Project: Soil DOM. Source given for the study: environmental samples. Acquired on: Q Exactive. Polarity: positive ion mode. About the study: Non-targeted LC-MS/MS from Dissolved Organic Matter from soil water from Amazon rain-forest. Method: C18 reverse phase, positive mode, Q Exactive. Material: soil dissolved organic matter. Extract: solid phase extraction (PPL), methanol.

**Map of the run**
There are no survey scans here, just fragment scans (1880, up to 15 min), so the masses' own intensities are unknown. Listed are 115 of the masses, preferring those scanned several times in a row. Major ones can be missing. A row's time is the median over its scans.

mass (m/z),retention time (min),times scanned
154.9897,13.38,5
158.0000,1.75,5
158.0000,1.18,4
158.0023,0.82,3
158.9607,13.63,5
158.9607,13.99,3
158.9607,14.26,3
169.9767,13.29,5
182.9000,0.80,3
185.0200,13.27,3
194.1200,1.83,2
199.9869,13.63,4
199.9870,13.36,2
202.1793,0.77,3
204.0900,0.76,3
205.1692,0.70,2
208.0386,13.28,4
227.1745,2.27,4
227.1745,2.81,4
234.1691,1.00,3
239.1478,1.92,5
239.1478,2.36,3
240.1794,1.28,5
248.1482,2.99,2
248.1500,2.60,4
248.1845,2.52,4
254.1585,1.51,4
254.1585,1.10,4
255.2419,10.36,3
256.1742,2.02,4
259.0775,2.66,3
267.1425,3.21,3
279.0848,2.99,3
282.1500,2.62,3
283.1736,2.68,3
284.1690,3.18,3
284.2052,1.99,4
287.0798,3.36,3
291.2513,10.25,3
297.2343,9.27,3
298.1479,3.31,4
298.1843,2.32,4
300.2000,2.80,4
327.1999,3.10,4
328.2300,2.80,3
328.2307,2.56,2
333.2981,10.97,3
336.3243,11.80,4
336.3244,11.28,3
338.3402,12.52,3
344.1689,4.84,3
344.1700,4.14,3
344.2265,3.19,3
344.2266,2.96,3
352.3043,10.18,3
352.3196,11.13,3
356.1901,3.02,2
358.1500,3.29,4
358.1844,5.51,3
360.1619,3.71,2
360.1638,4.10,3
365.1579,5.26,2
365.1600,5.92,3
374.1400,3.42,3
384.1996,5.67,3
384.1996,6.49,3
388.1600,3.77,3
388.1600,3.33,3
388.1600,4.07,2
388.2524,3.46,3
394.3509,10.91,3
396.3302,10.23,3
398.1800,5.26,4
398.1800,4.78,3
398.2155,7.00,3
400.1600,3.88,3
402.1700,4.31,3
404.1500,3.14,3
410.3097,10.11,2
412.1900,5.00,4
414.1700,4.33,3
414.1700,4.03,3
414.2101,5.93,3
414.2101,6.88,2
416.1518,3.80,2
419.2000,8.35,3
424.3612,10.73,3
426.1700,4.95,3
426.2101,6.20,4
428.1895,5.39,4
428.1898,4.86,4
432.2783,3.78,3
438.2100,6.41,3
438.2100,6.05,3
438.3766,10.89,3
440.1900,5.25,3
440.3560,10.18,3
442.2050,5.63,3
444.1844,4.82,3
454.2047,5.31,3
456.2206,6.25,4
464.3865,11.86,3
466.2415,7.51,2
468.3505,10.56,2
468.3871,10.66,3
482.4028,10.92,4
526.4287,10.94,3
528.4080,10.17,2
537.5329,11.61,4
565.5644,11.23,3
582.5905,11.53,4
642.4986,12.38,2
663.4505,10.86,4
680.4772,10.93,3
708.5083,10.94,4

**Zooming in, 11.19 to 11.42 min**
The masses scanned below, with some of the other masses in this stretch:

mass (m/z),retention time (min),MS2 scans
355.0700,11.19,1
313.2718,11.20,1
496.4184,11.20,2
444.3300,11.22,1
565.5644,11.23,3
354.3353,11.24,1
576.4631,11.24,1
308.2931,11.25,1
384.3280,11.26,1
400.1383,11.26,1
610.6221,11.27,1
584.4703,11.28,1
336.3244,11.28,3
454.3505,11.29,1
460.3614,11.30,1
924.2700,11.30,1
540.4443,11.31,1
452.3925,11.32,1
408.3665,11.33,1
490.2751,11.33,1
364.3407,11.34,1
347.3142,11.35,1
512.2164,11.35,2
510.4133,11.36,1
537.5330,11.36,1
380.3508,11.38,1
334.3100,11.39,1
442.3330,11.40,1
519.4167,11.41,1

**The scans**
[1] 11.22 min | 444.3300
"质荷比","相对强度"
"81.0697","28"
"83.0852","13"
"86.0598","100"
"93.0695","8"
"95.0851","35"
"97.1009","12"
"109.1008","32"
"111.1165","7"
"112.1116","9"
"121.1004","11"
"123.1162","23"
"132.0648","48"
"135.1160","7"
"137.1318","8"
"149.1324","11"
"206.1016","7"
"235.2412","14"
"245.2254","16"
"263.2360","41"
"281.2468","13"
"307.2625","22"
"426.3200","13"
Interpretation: [M+H]+ of C24H45NO6; a weak lead is CCCCCCCCCCCCCCCC(=O)OCC(O)COC(=O)C(C)NC(C)=O or something close to it. Confidence 0.50.
Peak assignments:
  81.0697: C6H9+
  83.0852: C6H11+
  86.0598: C4H8NO+
  93.0695: C7H9+
  95.0851: C7H11+
  97.1009: C7H13+
  109.1008: C8H13+
  111.1165: C8H15+
  112.1116: C7H14N+
  121.1004: C9H13+
  123.1162: C9H15+
  132.0648: C5H10NO3+
  135.1160: C10H15+
  137.1318: C10H17+
  149.1324: C11H17+
  206.1016: C8H16NO5+
  235.2412: C17H31+
  263.2360: C18H31O+
  281.2468: C18H33O2+
  307.2625: C20H35O2+
  426.3200: C24H44NO5+ (H2O lost)
Chance of each structure for C24H45NO6 [M+H]+:
  CCCCCCCCCCCCCCCC(=O)OCC(O)COC(=O)C(C)NC(C)=O, p=0.16
  not listed, p=0.84

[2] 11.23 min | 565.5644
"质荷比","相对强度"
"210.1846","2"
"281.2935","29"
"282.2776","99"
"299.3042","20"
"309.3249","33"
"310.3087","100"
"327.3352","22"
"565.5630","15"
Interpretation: Likely N-[2-(hexadecanoylamino)ethyl]octadecanamide, CCCCCCCCCCCCCCCCCC(=O)NCCNC(=O)CCCCCCCCCCCCCCC or a close isomer (C36H72N2O2, [M+H]+). Confidence 0.73. Class: Fatty Acyls.
Peak assignments:
  281.2935: C18H37N2+
  282.2776: C18H36NO+
  299.3042: C18H39N2O+
  309.3249: C20H41N2+
  310.3087: C20H40NO+
  327.3352: C20H43N2O+
  565.5630: precursor

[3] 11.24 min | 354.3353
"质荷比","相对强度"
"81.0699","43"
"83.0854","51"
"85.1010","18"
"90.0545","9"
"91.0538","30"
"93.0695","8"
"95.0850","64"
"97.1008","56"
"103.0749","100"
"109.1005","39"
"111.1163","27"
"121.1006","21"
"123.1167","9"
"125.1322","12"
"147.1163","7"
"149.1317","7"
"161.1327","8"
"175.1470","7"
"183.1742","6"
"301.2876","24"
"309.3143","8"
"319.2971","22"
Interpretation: Ion formula C22H44NO2+; adduct and structure open. Confidence 0.99.
Peak assignments:
  81.0699: C6H9+
  83.0854: C6H11+
  85.1010: C6H13+
  90.0545: C3H8NO2+
  91.0538: C7H7+
  93.0695: C7H9+
  95.0850: C7H11+
  97.1008: C7H13+
  103.0749: C5H11O2+
  109.1005: C8H13+
  111.1163: C8H15+
  121.1006: C9H13+
  123.1167: C9H15+
  125.1322: C9H17+
  147.1163: C11H15+
  149.1317: C11H17+
  161.1327: C12H17+
  175.1470: C13H19+
  183.1742: C12H23O+
  301.2876: C22H37+ (2 H2O + NH3 lost)
  309.3143: C21H41O+ (CH3NO lost)
  319.2971: C22H39O+ (H2O + NH3 lost)

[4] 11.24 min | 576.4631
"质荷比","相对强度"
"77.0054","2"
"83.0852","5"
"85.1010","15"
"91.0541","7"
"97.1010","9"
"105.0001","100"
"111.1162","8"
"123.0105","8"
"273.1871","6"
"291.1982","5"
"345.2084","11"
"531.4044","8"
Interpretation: Likely formula C32H62O5S ([M+NH4]+, ion C32H66NO5S+). Confidence 0.79. Class: Carboxylic acids and derivatives.
Peak assignments:
  83.0852: C6H11+
  85.1010: C6H13+
  91.0541: C7H7+
  97.1010: C7H13+
  105.0001: C3H5O2S+
  111.1162: C8H15+
  123.0105: C3H7O3S+
  273.1871: C15H29O2S+
  291.1982: C15H31O3S+
  531.4044: C30H59O5S+ (C2H7N lost)
Chance of each structure for C32H62O5S [M+NH4]+:
  CCCCCCCCCCCCCCOC(=O)CCS(=O)CCC(=O)OCCCCCCCCCCCC (in silico), p=0.19
  not listed, p=0.81

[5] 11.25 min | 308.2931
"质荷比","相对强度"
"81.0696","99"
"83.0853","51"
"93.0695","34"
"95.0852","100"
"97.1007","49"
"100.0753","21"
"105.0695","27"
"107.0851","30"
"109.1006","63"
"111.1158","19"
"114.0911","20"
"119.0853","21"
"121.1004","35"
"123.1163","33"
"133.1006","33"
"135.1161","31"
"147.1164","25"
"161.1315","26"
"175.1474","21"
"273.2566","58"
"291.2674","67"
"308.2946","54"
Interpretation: Likely formula C20H37NO ([M+H]+, ion C20H38NO+). Confidence 0.89.
Peak assignments:
  81.0696: C6H9+
  83.0853: C6H11+
  93.0695: C7H9+
  95.0852: C7H11+
  97.1007: C7H13+
  100.0753: C5H10NO+
  105.0695: C8H9+
  107.0851: C8H11+
  109.1006: C8H13+
  111.1158: C8H15+
  114.0911: C6H12NO+
  119.0853: C9H11+
  121.1004: C9H13+
  123.1163: C9H15+
  133.1006: C10H13+
  135.1161: C10H15+
  147.1164: C11H15+
  161.1315: C12H17+
  273.2566: C20H33+ (H2O + NH3 lost)
  291.2674: C20H35O+ (NH3 lost)
  308.2946: precursor

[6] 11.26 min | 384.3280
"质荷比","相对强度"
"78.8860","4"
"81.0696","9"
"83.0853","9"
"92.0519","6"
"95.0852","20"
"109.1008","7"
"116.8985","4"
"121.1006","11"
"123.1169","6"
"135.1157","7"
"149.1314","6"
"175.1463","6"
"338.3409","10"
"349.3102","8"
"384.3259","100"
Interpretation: Likely formula C23H45NOS ([M+H]+, ion C23H46NOS+). A better scan would help confirm this. Confidence 0.79.
Peak assignments:
  81.0696: C6H9+
  83.0853: C6H11+
  92.0519: C3H10NS+
  95.0852: C7H11+
  109.1008: C8H13+
  121.1006: C9H13+
  123.1169: C9H15+
  135.1157: C10H15+
  149.1314: C11H17+
  338.3409: C22H44NO+ (CH2S lost)
  384.3259: precursor

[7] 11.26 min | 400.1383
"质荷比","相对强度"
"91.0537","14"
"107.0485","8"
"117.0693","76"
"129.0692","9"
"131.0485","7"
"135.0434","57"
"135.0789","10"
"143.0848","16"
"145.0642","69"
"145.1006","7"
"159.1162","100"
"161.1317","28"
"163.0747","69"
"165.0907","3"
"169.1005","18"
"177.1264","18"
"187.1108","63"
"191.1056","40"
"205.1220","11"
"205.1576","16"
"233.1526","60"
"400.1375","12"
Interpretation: Fragments with one fitting formula: 169.1005 C13H13+, 161.1317 C12H17+, 159.1162 C12H15+, 145.1006 C11H13+, 143.0848 C11H11+, 129.0692 C10H9+, 117.0693 C9H9+, 107.0485 C7H7O+, 91.0537 C7H7+. Formula candidates: C21H22NO7+, score 0.30.

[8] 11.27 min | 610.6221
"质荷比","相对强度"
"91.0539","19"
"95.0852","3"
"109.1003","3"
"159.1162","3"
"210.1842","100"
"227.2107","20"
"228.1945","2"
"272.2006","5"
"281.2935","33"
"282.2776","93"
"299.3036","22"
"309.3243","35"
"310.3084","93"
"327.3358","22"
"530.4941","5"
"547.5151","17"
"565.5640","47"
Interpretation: Best ion formula, uncertain: C38H80N3O2+. Confidence 0.58.
Peak assignments:
  91.0539: C7H7+
  210.1842: C13H24NO+
  227.2107: C13H27N2O+
  281.2935: C18H37N2+
  282.2776: C18H36NO+
  299.3036: C18H39N2O+
  309.3243: C20H41N2+
  310.3084: C20H40NO+
  327.3358: C20H43N2O+
  565.5640: C36H73N2O2+ (C2H7N lost)
Chance of each structure for C38H76N2O2 [M+NH4]+:
  CCCCCCCCCCCCCCCCCC(=O)NCCNC(=O)CCCCCCCCCCCCCCCCC, p=0.47
  not listed, p=0.53

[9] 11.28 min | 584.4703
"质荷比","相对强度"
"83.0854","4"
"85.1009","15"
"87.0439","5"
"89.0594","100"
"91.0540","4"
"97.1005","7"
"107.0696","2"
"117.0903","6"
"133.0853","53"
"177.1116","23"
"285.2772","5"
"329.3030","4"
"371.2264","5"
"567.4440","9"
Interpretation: [M+NH4]+ of C30H62O9; a weak lead is CCCCCCCCCCCCCCOCCOCCOCCOCCOCCOCCOCCOCCO or something close to it. Confidence 0.65. Class: Organooxygen compounds.
Peak assignments:
  83.0854: C6H11+
  85.1009: C6H13+
  87.0439: C4H7O2+
  89.0594: C4H9O2+
  91.0540: C7H7+
  97.1005: C7H13+
  117.0903: C6H13O2+
  133.0853: C6H13O3+
  177.1116: C8H17O4+
  285.2772: C18H37O2+
  371.2264: C16H35O9+
  567.4440: C30H63O9+ (NH3 lost)

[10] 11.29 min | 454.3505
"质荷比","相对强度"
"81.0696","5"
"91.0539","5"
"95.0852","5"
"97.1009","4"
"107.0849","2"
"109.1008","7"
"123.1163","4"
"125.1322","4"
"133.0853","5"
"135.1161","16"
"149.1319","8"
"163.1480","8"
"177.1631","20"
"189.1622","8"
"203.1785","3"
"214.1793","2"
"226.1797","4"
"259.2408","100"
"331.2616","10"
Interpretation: Likely formula C26H44O5 ([M+NH4]+, ion C26H48NO5+). Confidence 0.96.
Peak assignments:
  81.0696: C6H9+
  91.0539: C7H7+
  95.0852: C7H11+
  109.1008: C8H13+
  123.1163: C9H15+
  125.1322: C9H17+
  135.1161: C10H15+
  149.1319: C11H17+
  163.1480: C12H19+
  177.1631: C13H21+
  189.1622: C14H21+
  259.2408: C19H31+
Chance of each structure for C26H44O5 [M+NH4]+:
  CC(C)C1=CC2CCC3C(C)(C(=O)OCCOCCOCCO)CCCC3(C)C2CC1 (in silico), p=0.12
  not listed, p=0.88

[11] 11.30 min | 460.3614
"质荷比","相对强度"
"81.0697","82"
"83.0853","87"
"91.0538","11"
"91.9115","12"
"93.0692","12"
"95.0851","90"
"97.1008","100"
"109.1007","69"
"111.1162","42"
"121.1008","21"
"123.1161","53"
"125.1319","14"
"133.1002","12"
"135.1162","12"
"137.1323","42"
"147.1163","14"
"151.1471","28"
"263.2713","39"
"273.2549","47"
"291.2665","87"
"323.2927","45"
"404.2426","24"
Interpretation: Likely formula C25H46O6 ([M+NH4]+, ion C25H50NO6+). Confidence 0.98. Class: Fatty Acyls.
Peak assignments:
  81.0697: C6H9+
  83.0853: C6H11+
  91.0538: C7H7+
  93.0692: C7H9+
  95.0851: C7H11+
  97.1008: C7H13+
  109.1007: C8H13+
  111.1162: C8H15+
  121.1008: C9H13+
  123.1161: C9H15+
  125.1319: C9H17+
  133.1002: C10H13+
  135.1162: C10H15+
  137.1323: C10H17+
  147.1163: C11H15+
  151.1471: C11H19+
  263.2713: C19H35+
  323.2927: C21H39O2+

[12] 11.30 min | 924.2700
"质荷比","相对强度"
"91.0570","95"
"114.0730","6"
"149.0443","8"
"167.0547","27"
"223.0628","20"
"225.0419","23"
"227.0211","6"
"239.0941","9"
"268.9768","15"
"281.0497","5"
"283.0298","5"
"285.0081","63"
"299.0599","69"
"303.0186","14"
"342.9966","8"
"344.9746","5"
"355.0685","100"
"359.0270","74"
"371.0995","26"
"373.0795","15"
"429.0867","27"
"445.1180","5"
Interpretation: Likely siloxane background ion. Confidence 0.95.

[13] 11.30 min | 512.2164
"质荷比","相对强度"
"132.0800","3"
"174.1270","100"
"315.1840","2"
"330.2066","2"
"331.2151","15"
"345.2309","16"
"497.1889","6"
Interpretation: Fragments with one fitting formula: 174.1270 C12H16N+. Formula candidates: C30H30N3O5+, score 0.09.

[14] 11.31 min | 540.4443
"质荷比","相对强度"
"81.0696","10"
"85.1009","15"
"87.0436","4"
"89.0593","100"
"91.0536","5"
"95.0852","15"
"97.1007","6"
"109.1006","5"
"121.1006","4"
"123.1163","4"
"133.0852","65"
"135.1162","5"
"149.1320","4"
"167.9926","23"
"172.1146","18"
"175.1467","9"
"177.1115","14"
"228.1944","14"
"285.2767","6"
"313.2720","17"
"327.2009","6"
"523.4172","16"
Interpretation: Likely formula C28H58O8 ([M+NH4]+, ion C28H62NO8+). Confidence 0.74. Class: Organooxygen compounds.
Peak assignments:
  81.0696: C6H9+
  85.1009: C6H13+
  87.0436: C4H7O2+
  91.0536: C7H7+
  95.0852: C7H11+
  97.1007: C7H13+
  109.1006: C8H13+
  121.1006: C9H13+
  135.1162: C10H15+
  175.1467: C13H19+
  228.1944: C13H26NO2+
  285.2767: C18H37O2+
  327.2009: C14H31O8+
  523.4172: C28H59O8+ (NH3 lost)
Chance of each structure for C28H58O8 [M+NH4]+:
  CCCCCCCCCCCCCCOCCOCCOCCOCCOCCOCCOCCO, p=0.38
  not listed, p=0.62

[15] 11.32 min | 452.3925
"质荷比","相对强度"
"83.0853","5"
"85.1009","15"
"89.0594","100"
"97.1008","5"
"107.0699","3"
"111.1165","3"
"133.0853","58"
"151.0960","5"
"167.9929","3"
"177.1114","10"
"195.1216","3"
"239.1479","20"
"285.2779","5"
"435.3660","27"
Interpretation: Likely CCCCCCCCCCCCCCOCCOCCOCCOCCOCCO or a close isomer (C24H50O6, [M+NH4]+). Confidence 0.73.
Peak assignments:
  83.0853: C6H11+
  85.1009: C6H13+
  97.1008: C7H13+
  151.0960: C6H15O4+
  239.1479: C10H23O6+
  435.3660: C24H51O6+ (NH3 lost)

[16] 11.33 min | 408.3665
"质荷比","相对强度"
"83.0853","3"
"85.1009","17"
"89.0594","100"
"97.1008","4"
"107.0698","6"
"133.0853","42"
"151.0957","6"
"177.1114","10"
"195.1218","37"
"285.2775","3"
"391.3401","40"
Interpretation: [M+NH4]+ of C22H46O5; a weak lead is 2-[2-[2-(2-tetradecoxyethoxy)ethoxy]ethoxy]ethanol, CCCCCCCCCCCCCCOCCOCCOCCOCCO or something close to it. Confidence 0.69. Class: Organooxygen compounds.
Peak assignments:
  85.1009: C6H13+
  97.1008: C7H13+
  107.0698: C4H11O3+
  151.0957: C6H15O4+
  195.1218: C8H19O5+
  391.3401: C22H47O5+ (NH3 lost)

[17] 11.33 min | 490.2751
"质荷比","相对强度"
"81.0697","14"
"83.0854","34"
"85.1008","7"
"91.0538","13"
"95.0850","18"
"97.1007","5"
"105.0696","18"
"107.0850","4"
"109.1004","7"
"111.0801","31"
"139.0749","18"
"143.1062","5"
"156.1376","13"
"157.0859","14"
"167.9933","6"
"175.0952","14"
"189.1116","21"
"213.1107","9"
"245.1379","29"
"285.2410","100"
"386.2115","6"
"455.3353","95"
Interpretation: Fragments with one fitting formula: 157.0859 C8H13O3+, 156.1376 C9H18NO+, 139.0749 C8H11O2+, 111.0801 C7H11O+, 109.1004 C8H13+, 105.0696 C8H9+, 97.1007 C7H13+, 95.0850 C7H11+, 91.0538 C7H7+, 85.1008 C6H13+, 83.0854 C6H11+, 81.0697 C6H9+.

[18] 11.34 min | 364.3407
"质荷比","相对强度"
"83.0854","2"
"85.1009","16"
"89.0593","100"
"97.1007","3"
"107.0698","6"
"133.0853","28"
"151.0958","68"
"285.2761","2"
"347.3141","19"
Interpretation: [M+NH4]+ of C20H42O4; a weak lead is 2-[2-(2-tetradecoxyethoxy)ethoxy]ethanol, CCCCCCCCCCCCCCOCCOCCOCCO or something close to it. Confidence 0.61. Class: Organooxygen compounds.
Peak assignments:
  85.1009: C6H13+
  107.0698: C4H11O3+
  151.0958: C6H15O4+
  347.3141: C20H43O4+ (NH3 lost)

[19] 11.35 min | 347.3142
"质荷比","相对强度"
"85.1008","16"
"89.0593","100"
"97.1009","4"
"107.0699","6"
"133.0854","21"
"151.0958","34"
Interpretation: Comes out with scan 18, and the two masses fit one molecule, C20H42O4, as [M+NH4]+ there and [M+H]+ here. The ion is then C20H43O4+.
Peak assignments:
  85.1008: C6H13+
  97.1009: C7H13+
  107.0699: C4H11O3+
  151.0958: C6H15O4+

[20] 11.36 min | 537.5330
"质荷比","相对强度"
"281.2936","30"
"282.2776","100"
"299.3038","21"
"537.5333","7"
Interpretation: Likely N-[2-(hexadecanoylamino)ethyl]hexadecanamide, CCCCCCCCCCCCCCCC(=O)NCCNC(=O)CCCCCCCCCCCCCCC or a close isomer (C34H68N2O2, [M+H]+). Confidence 0.73. Class: Fatty Acyls.
Peak assignments:
  281.2936: C18H37N2+
  282.2776: C18H36NO+
  299.3038: C18H39N2O+
  537.5333: precursor

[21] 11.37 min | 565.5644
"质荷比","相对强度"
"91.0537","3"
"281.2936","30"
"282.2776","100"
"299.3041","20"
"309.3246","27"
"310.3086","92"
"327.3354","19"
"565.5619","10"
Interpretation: Likely N-[2-(hexadecanoylamino)ethyl]octadecanamide, CCCCCCCCCCCCCCCCCC(=O)NCCNC(=O)CCCCCCCCCCCCCCC or a close isomer (C36H72N2O2, [M+H]+). Confidence 0.73. Class: Fatty Acyls.
Peak assignments:
  281.2936: C18H37N2+
  282.2776: C18H36NO+
  299.3041: C18H39N2O+
  309.3246: C20H41N2+
  310.3086: C20H40NO+
  327.3354: C20H43N2O+
  565.5619: precursor

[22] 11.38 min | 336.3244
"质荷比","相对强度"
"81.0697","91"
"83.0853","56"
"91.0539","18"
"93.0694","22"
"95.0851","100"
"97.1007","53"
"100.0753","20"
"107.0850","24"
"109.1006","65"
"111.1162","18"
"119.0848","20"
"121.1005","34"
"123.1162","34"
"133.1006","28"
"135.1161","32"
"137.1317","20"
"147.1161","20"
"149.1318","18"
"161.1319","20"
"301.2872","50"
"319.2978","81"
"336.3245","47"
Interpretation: Ion formula C22H42NO+; adduct and structure open. Confidence 0.99.
Peak assignments:
  81.0697: C6H9+
  83.0853: C6H11+
  91.0539: C7H7+
  93.0694: C7H9+
  95.0851: C7H11+
  97.1007: C7H13+
  100.0753: C5H10NO+
  107.0850: C8H11+
  109.1006: C8H13+
  111.1162: C8H15+
  119.0848: C9H11+
  121.1005: C9H13+
  123.1162: C9H15+
  133.1006: C10H13+
  135.1161: C10H15+
  137.1317: C10H17+
  147.1161: C11H15+
  149.1318: C11H17+
  161.1319: C12H17+
  301.2872: C22H37+ (H2O + NH3 lost)
  319.2978: C22H39O+ (NH3 lost)
  336.3245: precursor

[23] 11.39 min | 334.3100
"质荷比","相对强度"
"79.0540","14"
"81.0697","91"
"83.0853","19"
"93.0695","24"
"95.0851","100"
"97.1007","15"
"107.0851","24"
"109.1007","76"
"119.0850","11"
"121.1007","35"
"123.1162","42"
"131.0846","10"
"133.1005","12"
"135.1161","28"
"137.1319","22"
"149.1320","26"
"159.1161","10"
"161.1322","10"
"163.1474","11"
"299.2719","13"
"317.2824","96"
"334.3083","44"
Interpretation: Ion formula C22H40NO+; adduct and structure open. Confidence 1.00.
Peak assignments:
  79.0540: C6H7+
  81.0697: C6H9+
  83.0853: C6H11+
  93.0695: C7H9+
  95.0851: C7H11+
  97.1007: C7H13+
  107.0851: C8H11+
  109.1007: C8H13+
  119.0850: C9H11+
  121.1007: C9H13+
  123.1162: C9H15+
  131.0846: C10H11+
  133.1005: C10H13+
  135.1161: C10H15+
  137.1319: C10H17+
  149.1320: C11H17+
  159.1161: C12H15+
  161.1322: C12H17+
  163.1474: C12H19+
  299.2719: C22H35+ (H2O + NH3 lost)
  317.2824: C22H37O+ (NH3 lost)
  334.3083: precursor

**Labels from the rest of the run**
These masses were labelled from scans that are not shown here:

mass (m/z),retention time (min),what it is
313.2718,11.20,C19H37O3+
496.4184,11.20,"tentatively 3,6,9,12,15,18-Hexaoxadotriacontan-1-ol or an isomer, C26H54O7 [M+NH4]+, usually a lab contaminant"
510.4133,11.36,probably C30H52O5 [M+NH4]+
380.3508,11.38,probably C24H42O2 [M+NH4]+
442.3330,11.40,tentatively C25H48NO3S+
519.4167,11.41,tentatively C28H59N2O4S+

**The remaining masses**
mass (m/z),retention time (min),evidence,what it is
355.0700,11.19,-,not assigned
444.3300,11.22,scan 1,"tentatively CCCCCCCCCCCCCCCC(=O)OCC(O)COC(=O)C(C)NC(C)=O or an isomer, C24H45NO6 [M+H]+"
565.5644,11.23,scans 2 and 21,"likely N-[2-(hexadecanoylamino)ethyl]octadecanamide or an isomer, C36H72N2O2 [M+H]+, usually a lab contaminant"
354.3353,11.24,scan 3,C22H44NO2+
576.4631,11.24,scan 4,probably C32H62O5S [M+NH4]+
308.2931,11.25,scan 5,probably C20H37NO [M+H]+
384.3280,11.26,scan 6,probably C23H45NOS [M+H]+
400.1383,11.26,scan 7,not assigned
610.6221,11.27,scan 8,tentatively C38H80N3O2+
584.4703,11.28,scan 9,"tentatively CCCCCCCCCCCCCCOCCOCCOCCOCCOCCOCCOCCOCCO or an isomer, C30H62O9 [M+NH4]+, usually a lab contaminant"
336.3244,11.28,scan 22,C22H42NO+
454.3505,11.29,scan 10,probably C26H44O5 [M+NH4]+
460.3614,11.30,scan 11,probably C25H46O6 [M+NH4]+
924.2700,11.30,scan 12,probably a siloxane background ion
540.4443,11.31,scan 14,"probably C28H58O8 [M+NH4]+, in a PEG-type series, so probably a contaminant"
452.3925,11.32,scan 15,"likely CCCCCCCCCCCCCCOCCOCCOCCOCCOCCO or an isomer, C24H50O6 [M+NH4]+, usually a lab contaminant"
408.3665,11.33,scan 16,"tentatively 2-[2-[2-(2-tetradecoxyethoxy)ethoxy]ethoxy]ethanol or an isomer, C22H46O5 [M+NH4]+, usually a lab contaminant"
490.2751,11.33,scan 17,not assigned
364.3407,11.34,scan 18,"tentatively 2-[2-(2-tetradecoxyethoxy)ethoxy]ethanol or an isomer, C20H42O4 [M+NH4]+, usually a lab contaminant"
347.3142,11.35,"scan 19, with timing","probably [M+H]+ of the molecule that gives 364.3407 (tentatively 2-[2-(2-tetradecoxyethoxy)ethoxy]ethanol or an isomer), usually a lab contaminant"
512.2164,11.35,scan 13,not assigned
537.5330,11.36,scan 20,"likely N-[2-(hexadecanoylamino)ethyl]hexadecanamide or an isomer, C34H68N2O2 [M+H]+, usually a lab contaminant"
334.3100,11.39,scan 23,C22H40NO+

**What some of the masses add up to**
- At 11.34 min, 2 masses probably come from one molecule, tentatively 2-[2-(2-tetradecoxyethoxy)ethoxy]ethanol or an isomer (C20H42O4), usually a lab contaminant: 364.3407 [M+NH4]+ and 347.3142 [M+H]+.